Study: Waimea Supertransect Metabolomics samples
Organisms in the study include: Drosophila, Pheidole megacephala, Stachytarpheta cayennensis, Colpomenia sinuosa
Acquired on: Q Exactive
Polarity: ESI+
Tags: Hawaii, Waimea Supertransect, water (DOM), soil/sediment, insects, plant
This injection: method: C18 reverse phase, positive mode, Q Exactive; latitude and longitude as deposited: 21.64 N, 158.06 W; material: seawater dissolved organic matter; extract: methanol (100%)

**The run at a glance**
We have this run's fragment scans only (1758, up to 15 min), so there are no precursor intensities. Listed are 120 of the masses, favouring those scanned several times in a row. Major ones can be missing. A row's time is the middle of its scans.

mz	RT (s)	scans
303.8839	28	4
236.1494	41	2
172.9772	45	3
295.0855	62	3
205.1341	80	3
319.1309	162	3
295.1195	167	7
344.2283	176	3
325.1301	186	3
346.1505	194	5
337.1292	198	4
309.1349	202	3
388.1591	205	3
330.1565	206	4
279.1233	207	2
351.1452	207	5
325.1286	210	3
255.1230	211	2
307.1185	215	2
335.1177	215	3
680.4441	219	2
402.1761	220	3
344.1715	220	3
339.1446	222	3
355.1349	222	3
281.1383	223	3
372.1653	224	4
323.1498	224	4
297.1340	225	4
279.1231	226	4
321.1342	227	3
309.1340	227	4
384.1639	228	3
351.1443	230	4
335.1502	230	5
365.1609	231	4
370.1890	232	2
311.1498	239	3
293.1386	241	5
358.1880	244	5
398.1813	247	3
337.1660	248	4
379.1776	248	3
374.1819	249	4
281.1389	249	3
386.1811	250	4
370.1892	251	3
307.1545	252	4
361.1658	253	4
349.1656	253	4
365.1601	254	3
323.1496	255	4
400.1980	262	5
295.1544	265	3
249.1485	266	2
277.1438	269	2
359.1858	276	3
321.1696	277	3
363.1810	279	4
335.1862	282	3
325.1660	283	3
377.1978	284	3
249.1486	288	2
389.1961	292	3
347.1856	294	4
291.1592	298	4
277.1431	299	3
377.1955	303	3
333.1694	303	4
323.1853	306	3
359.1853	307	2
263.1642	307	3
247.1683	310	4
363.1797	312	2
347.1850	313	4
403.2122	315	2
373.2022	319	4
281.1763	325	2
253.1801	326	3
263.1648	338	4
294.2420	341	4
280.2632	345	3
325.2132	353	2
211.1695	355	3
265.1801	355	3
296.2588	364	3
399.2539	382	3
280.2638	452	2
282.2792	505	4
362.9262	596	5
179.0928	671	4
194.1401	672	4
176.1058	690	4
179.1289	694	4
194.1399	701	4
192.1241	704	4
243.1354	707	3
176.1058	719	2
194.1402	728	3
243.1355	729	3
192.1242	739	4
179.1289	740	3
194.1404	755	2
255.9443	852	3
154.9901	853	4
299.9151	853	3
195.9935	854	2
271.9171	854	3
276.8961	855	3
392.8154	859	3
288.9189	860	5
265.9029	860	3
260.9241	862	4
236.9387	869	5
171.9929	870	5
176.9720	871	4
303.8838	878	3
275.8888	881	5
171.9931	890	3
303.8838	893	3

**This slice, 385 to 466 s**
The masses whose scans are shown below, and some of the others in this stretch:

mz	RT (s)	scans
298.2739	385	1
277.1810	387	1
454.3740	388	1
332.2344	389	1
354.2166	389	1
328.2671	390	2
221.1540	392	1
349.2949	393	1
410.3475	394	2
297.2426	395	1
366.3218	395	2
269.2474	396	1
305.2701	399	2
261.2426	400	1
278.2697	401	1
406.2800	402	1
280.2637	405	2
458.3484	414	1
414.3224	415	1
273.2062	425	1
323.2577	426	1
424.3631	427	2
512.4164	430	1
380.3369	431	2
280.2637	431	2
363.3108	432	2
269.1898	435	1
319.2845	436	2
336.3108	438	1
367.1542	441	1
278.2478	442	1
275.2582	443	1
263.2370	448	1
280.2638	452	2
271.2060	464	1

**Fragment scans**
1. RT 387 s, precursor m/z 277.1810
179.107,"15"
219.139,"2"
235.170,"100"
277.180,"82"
C17H25O3+; most likely C17H24O3 as [M+H]+. No structure assigned.
Fragment ions: 179.107 C11H15O2+ (loss of C6H10O); 235.170 C15H23O2+ (loss of C2H2O); 277.180 C17H25O3+ (precursor)
Ranked candidates for C17H24O3 [M+H]+: (3,6-ditert-butyl-2-formylphenyl) acetate, CC(=O)Oc1c(C(C)(C)C)ccc(C(C)(C)C)c1C=O (0.09); (2,6-ditert-butyl-4-formylphenyl) acetate, CC(=O)Oc1c(C(C)(C)C)cc(C=O)cc1C(C)(C)C (0.04); CC(=O)OC=C1C=C(C(C)(C)C)C(=O)C(C(C)(C)C)=C1 (0.03); something else (0.84)

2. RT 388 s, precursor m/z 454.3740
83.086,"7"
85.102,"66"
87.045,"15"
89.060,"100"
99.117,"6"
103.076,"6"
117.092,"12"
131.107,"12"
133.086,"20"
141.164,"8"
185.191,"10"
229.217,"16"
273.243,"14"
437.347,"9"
[M+NH4]+ of C23H48O7; a weak lead is CCCCCCCCCCCOCCOCCOCCOCCOCCOCCO or something close to it.
Fragment ions: 83.086 C6H11+; 85.102 C6H13+; 87.045 C4H7O2+; 89.060 C4H9O2+; 99.117 C7H15+; 103.076 C5H11O2+; 117.092 C6H13O2+; 131.107 C7H15O2+; 133.086 C6H13O3+; 141.164 C10H21+; 185.191 C12H25O+; 229.217 C14H29O2+; 437.347 C23H49O7+ (loss of NH3)

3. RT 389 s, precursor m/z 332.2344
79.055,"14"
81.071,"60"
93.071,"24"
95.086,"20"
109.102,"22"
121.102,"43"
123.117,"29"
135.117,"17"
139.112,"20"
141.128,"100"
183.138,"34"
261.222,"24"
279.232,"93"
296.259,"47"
Mass differences fit HCl to 296.259. Low-mass fragments fit 139.112 C9H15O+, 135.117 C10H15+, 123.117 C9H15+, 121.102 C9H13+, 109.102 C8H13+, 95.086 C7H11+, 93.071 C7H9+, 81.071 C6H9+, 79.055 C6H7+.

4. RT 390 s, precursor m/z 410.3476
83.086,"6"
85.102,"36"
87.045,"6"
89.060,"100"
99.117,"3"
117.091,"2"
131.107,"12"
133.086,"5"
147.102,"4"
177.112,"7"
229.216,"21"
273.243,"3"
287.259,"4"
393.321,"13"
[M+NH4]+ of C21H44O6; a weak lead is 2-[2-[2-[2-(2-undecoxyethoxy)ethoxy]ethoxy]ethoxy]ethanol, CCCCCCCCCCCOCCOCCOCCOCCOCCO or something close to it.
Fragment ions: 83.086 C6H11+; 85.102 C6H13+; 87.045 C4H7O2+; 131.107 C7H15O2+; 393.321 C21H45O6+ (loss of NH3)

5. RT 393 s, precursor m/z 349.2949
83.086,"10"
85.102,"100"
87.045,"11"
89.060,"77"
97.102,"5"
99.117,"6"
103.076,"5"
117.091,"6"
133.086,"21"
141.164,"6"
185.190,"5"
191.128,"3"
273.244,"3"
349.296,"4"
C19H41O5+; most likely C19H40O5 as [M+H]+. No structure assigned.
Fragment ions: 83.086 C6H11+; 85.102 C6H13+; 87.045 C4H7O2+; 97.102 C7H13+; 99.117 C7H15+; 103.076 C5H11O2+; 117.091 C6H13O2+; 141.164 C10H21+; 185.190 C12H25O+ (loss of C7H16O4); 349.296 C19H41O5+ (precursor)
Ranked candidates for C19H40O5 [M+H]+: CCCCCCCCCCOCCOCCOCCOCC(C)O (in silico) (0.08); CCCCCCCCCCOCC(C)OCCOCCOCCO (in silico) (0.03); CCCCCCCCCCOCCOCCOCCOCCCO (in silico) (0.03); something else (0.86)

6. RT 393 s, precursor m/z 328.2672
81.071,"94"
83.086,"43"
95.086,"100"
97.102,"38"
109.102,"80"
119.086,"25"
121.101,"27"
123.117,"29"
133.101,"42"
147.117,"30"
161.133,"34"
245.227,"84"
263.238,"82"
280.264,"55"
Mass differences fit CH4S to 280.264. Candidate ion formulas, none certain: C19H38NOS+ 0.72. The first would be C19H37NOS as [M+H]+. If C19H38NOS+: assigned product ions: 280.264 C18H34NO+, 263.238 C18H31O+, 245.227 C18H29+, 161.133 C12H17+, 147.117 C11H15+, 133.101 C10H13+, 123.117 C9H15+, 121.101 C9H13+, 119.086 C9H11+, 109.102 C8H13+, 97.102 C7H13+, 95.086 C7H11+, 83.086 C6H11+, 81.071 C6H9+.

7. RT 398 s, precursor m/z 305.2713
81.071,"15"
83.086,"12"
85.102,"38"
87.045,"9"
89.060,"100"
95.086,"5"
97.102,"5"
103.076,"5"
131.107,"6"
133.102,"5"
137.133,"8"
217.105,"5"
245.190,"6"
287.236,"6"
Low-mass fragments fit 103.076 C5H11O2+, 97.102 C7H13+, 95.086 C7H11+, 89.060 C4H9O2+, 87.045 C4H7O2+, 85.102 C6H13+, 83.086 C6H11+, 81.071 C6H9+. Often a marker: 89.060 (polyethylene glycol unit); isomers are possible.

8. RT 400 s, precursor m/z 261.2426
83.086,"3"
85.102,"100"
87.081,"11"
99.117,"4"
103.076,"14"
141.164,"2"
The ion is C15H33O3+.
Fragment ions: 85.102 C6H13+ (loss of C9H20O3); 87.081 C5H11O+ (loss of C10H22O2); 103.076 C5H11O2+ (loss of C10H22O)

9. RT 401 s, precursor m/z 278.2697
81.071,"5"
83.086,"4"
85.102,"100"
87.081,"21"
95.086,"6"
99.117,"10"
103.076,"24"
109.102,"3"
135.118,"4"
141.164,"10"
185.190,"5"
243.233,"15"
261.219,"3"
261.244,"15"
C15H36NO3+; most likely C15H32O3 as [M+NH4]+. No structure assigned.
Fragment ions: 81.071 C6H9+; 83.086 C6H11+; 85.102 C6H13+; 87.081 C5H11O+; 95.086 C7H11+; 99.117 C7H15+; 103.076 C5H11O2+; 141.164 C10H21+; 185.190 C12H25O+; 243.233 C15H31O2+ (loss of H2O + NH3); 261.244 C15H33O3+ (loss of NH3)
Ranked candidates for C15H32O3 [M+NH4]+: CCCCCCCCCCOCCOCC(C)O (in silico) (0.19); something else (0.81)

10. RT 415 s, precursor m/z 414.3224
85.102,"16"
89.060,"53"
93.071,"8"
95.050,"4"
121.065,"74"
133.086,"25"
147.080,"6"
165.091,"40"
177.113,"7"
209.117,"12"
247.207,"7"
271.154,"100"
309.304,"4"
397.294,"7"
The ion is C23H44NO5+.
Fragment ions: 85.102 C6H13+; 93.071 C7H9+; 95.050 C6H7O+; 121.065 C8H9O+; 147.080 C10H11O+; 165.091 C10H13O2+; 209.117 C12H17O3+; 271.154 C14H23O5+ (loss of C9H21N)

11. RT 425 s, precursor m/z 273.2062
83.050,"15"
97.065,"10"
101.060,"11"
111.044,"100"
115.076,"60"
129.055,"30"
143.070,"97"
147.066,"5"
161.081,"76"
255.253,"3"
C15H29O4+; most likely C15H28O4 as [M+H]+. No structure assigned. Likely class: Fatty Acyls.
Fragment ions: 83.050 C5H7O+ (loss of C10H22O3); 97.065 C6H9O+ (loss of C9H20O3); 101.060 C5H9O2+ (loss of C10H20O2); 111.044 C6H7O2+; 115.076 C6H11O2+ (loss of C9H18O2); 129.055 C6H9O3+ (loss of C9H20O); 143.070 C7H11O3+ (loss of C8H18O); 147.066 C6H11O4+ (loss of C9H18); 161.081 C7H13O4+ (loss of C8H16)

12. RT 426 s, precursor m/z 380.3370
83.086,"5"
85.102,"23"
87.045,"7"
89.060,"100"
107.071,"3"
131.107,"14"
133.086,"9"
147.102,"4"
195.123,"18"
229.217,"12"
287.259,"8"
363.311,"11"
3,6,9,12-Tetraoxatetracosan-1-ol, CCCCCCCCCCCCOCCOCCOCCOCCO or a close isomer (C20H42O5, [M+NH4]+).
Fragment ions: 83.086 C6H11+; 85.102 C6H13+; 87.045 C4H7O2+; 131.107 C7H15O2+; 147.102 C7H15O3+; 195.123 C8H19O5+ (loss of C12H27N); 287.259 C17H35O3+; 363.311 C20H43O5+ (loss of NH3)
Ranked candidates for C20H42O5 [M+NH4]+: 3,6,9,12-Tetraoxatetracosan-1-ol, CCCCCCCCCCCCOCCOCCOCCOCCO (0.29); CCCCCCCCCCOCCOCCOCC(C)OCC(C)O (in silico) (0.07); something else (0.64)

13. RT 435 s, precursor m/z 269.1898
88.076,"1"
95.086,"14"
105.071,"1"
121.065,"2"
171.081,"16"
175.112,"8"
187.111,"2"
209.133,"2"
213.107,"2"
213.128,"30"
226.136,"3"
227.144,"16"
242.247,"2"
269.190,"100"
The ion is C19H25O+.
Fragment ions: 95.086 C7H11+ (loss of C12H14O); 105.071 C8H9+ (loss of C11H16O); 121.065 C8H9O+ (loss of C11H16); 171.081 C12H11O+ (loss of C7H14); 175.112 C12H15O+ (loss of C7H10); 209.133 C16H17+ (loss of C3H8O); 213.128 C15H17O+ (loss of C4H8); 227.144 C16H19O+ (loss of C3H6); 269.190 C19H25O+ (precursor)

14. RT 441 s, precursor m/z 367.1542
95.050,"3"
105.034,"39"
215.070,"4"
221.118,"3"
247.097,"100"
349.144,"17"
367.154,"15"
The ion is C22H23O5+.
Fragment ions: 105.034 C7H5O+; 247.097 C14H15O4+ (loss of C8H8O); 349.144 C22H21O4+ (loss of H2O); 367.154 C22H23O5+ (precursor)

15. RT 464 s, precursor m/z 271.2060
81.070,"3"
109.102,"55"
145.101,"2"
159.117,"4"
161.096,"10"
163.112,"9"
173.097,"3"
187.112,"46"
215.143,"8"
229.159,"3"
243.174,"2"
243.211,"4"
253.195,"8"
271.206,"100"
The ion is C19H27O+.
Fragment ions: 81.070 C6H9+ (loss of C13H18O); 109.102 C8H13+ (loss of C11H14O); 159.117 C12H15+ (loss of C7H12O); 161.096 C11H13O+ (loss of C8H14); 163.112 C11H15O+ (loss of C8H12); 173.097 C12H13O+ (loss of C7H14); 187.112 C13H15O+ (loss of C6H12); 215.143 C15H19O+ (loss of C4H8); 229.159 C16H21O+ (loss of C3H6); 243.174 C17H23O+ (loss of C2H4); 243.211 C18H27+ (loss of CO); 253.195 C19H25+ (loss of H2O); 271.206 C19H27O+ (precursor)

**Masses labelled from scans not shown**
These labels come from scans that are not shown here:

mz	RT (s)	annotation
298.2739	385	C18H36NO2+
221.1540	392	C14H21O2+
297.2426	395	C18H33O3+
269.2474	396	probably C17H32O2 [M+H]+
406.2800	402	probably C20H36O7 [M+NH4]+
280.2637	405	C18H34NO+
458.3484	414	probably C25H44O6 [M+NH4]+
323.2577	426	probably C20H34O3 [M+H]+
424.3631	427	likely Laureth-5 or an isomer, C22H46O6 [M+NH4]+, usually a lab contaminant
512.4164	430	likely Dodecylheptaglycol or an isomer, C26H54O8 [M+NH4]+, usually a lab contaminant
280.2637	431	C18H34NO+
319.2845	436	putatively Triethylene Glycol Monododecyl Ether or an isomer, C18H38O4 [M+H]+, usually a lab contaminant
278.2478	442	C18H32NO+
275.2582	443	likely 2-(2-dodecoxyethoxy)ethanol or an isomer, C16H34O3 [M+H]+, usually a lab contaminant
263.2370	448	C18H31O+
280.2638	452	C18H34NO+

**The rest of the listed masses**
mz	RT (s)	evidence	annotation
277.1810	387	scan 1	probably C17H24O3 [M+H]+
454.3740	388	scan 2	tentatively CCCCCCCCCCCOCCOCCOCCOCCOCCOCCO or an isomer, C23H48O7 [M+NH4]+, usually a lab contaminant
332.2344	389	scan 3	unknown
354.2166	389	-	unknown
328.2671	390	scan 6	unknown
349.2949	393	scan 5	probably C19H40O5 [M+H]+
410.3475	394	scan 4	tentatively 2-[2-[2-[2-(2-undecoxyethoxy)ethoxy]ethoxy]ethoxy]ethanol or an isomer, C21H44O6 [M+NH4]+, usually a lab contaminant
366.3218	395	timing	probably [M+NH4]+ of the molecule that gives 349.2949 (C19H40O5)
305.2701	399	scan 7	unknown
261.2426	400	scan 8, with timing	probably [M+H]+ of the molecule that gives 278.2697 (C15H32O3), in a PEG-type series, so probably a contaminant
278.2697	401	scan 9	probably C15H32O3 [M+NH4]+, in a PEG-type series, so probably a contaminant
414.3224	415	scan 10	C23H44NO5+
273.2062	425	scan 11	probably C15H28O4 [M+H]+
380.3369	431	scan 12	3,6,9,12-Tetraoxatetracosan-1-ol or an isomer, C20H42O5 [M+NH4]+, usually a lab contaminant
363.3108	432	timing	probably [M+H]+ of the molecule that gives 380.3369 (3,6,9,12-Tetraoxatetracosan-1-ol or an isomer), usually a lab contaminant
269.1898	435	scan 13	C19H25O+
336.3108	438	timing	probably [M+NH4]+ of the molecule that gives 319.2845 (putatively Triethylene Glycol Monododecyl Ether or an isomer), usually a lab contaminant
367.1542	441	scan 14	C22H23O5+
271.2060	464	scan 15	C19H27O+

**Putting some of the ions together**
- At 393 s, 2 masses probably come from one molecule, C19H40O5: 349.2949 [M+H]+ and 366.3218 [M+NH4]+.
- At 401 s, 2 masses probably come from one molecule, C15H32O3, in a PEG-type series, so probably a contaminant: 278.2697 [M+NH4]+ and 261.2426 [M+H]+.
- At 431 s, 2 masses probably come from one molecule, 3,6,9,12-Tetraoxatetracosan-1-ol or an isomer (C20H42O5), usually a lab contaminant: 380.3369 [M+NH4]+ and 363.3108 [M+H]+.
- At 436 s, 2 masses probably come from one molecule, putatively Triethylene Glycol Monododecyl Ether or an isomer (C18H38O4), usually a lab contaminant: 319.2845 [M+H]+ and 336.3108 [M+NH4]+.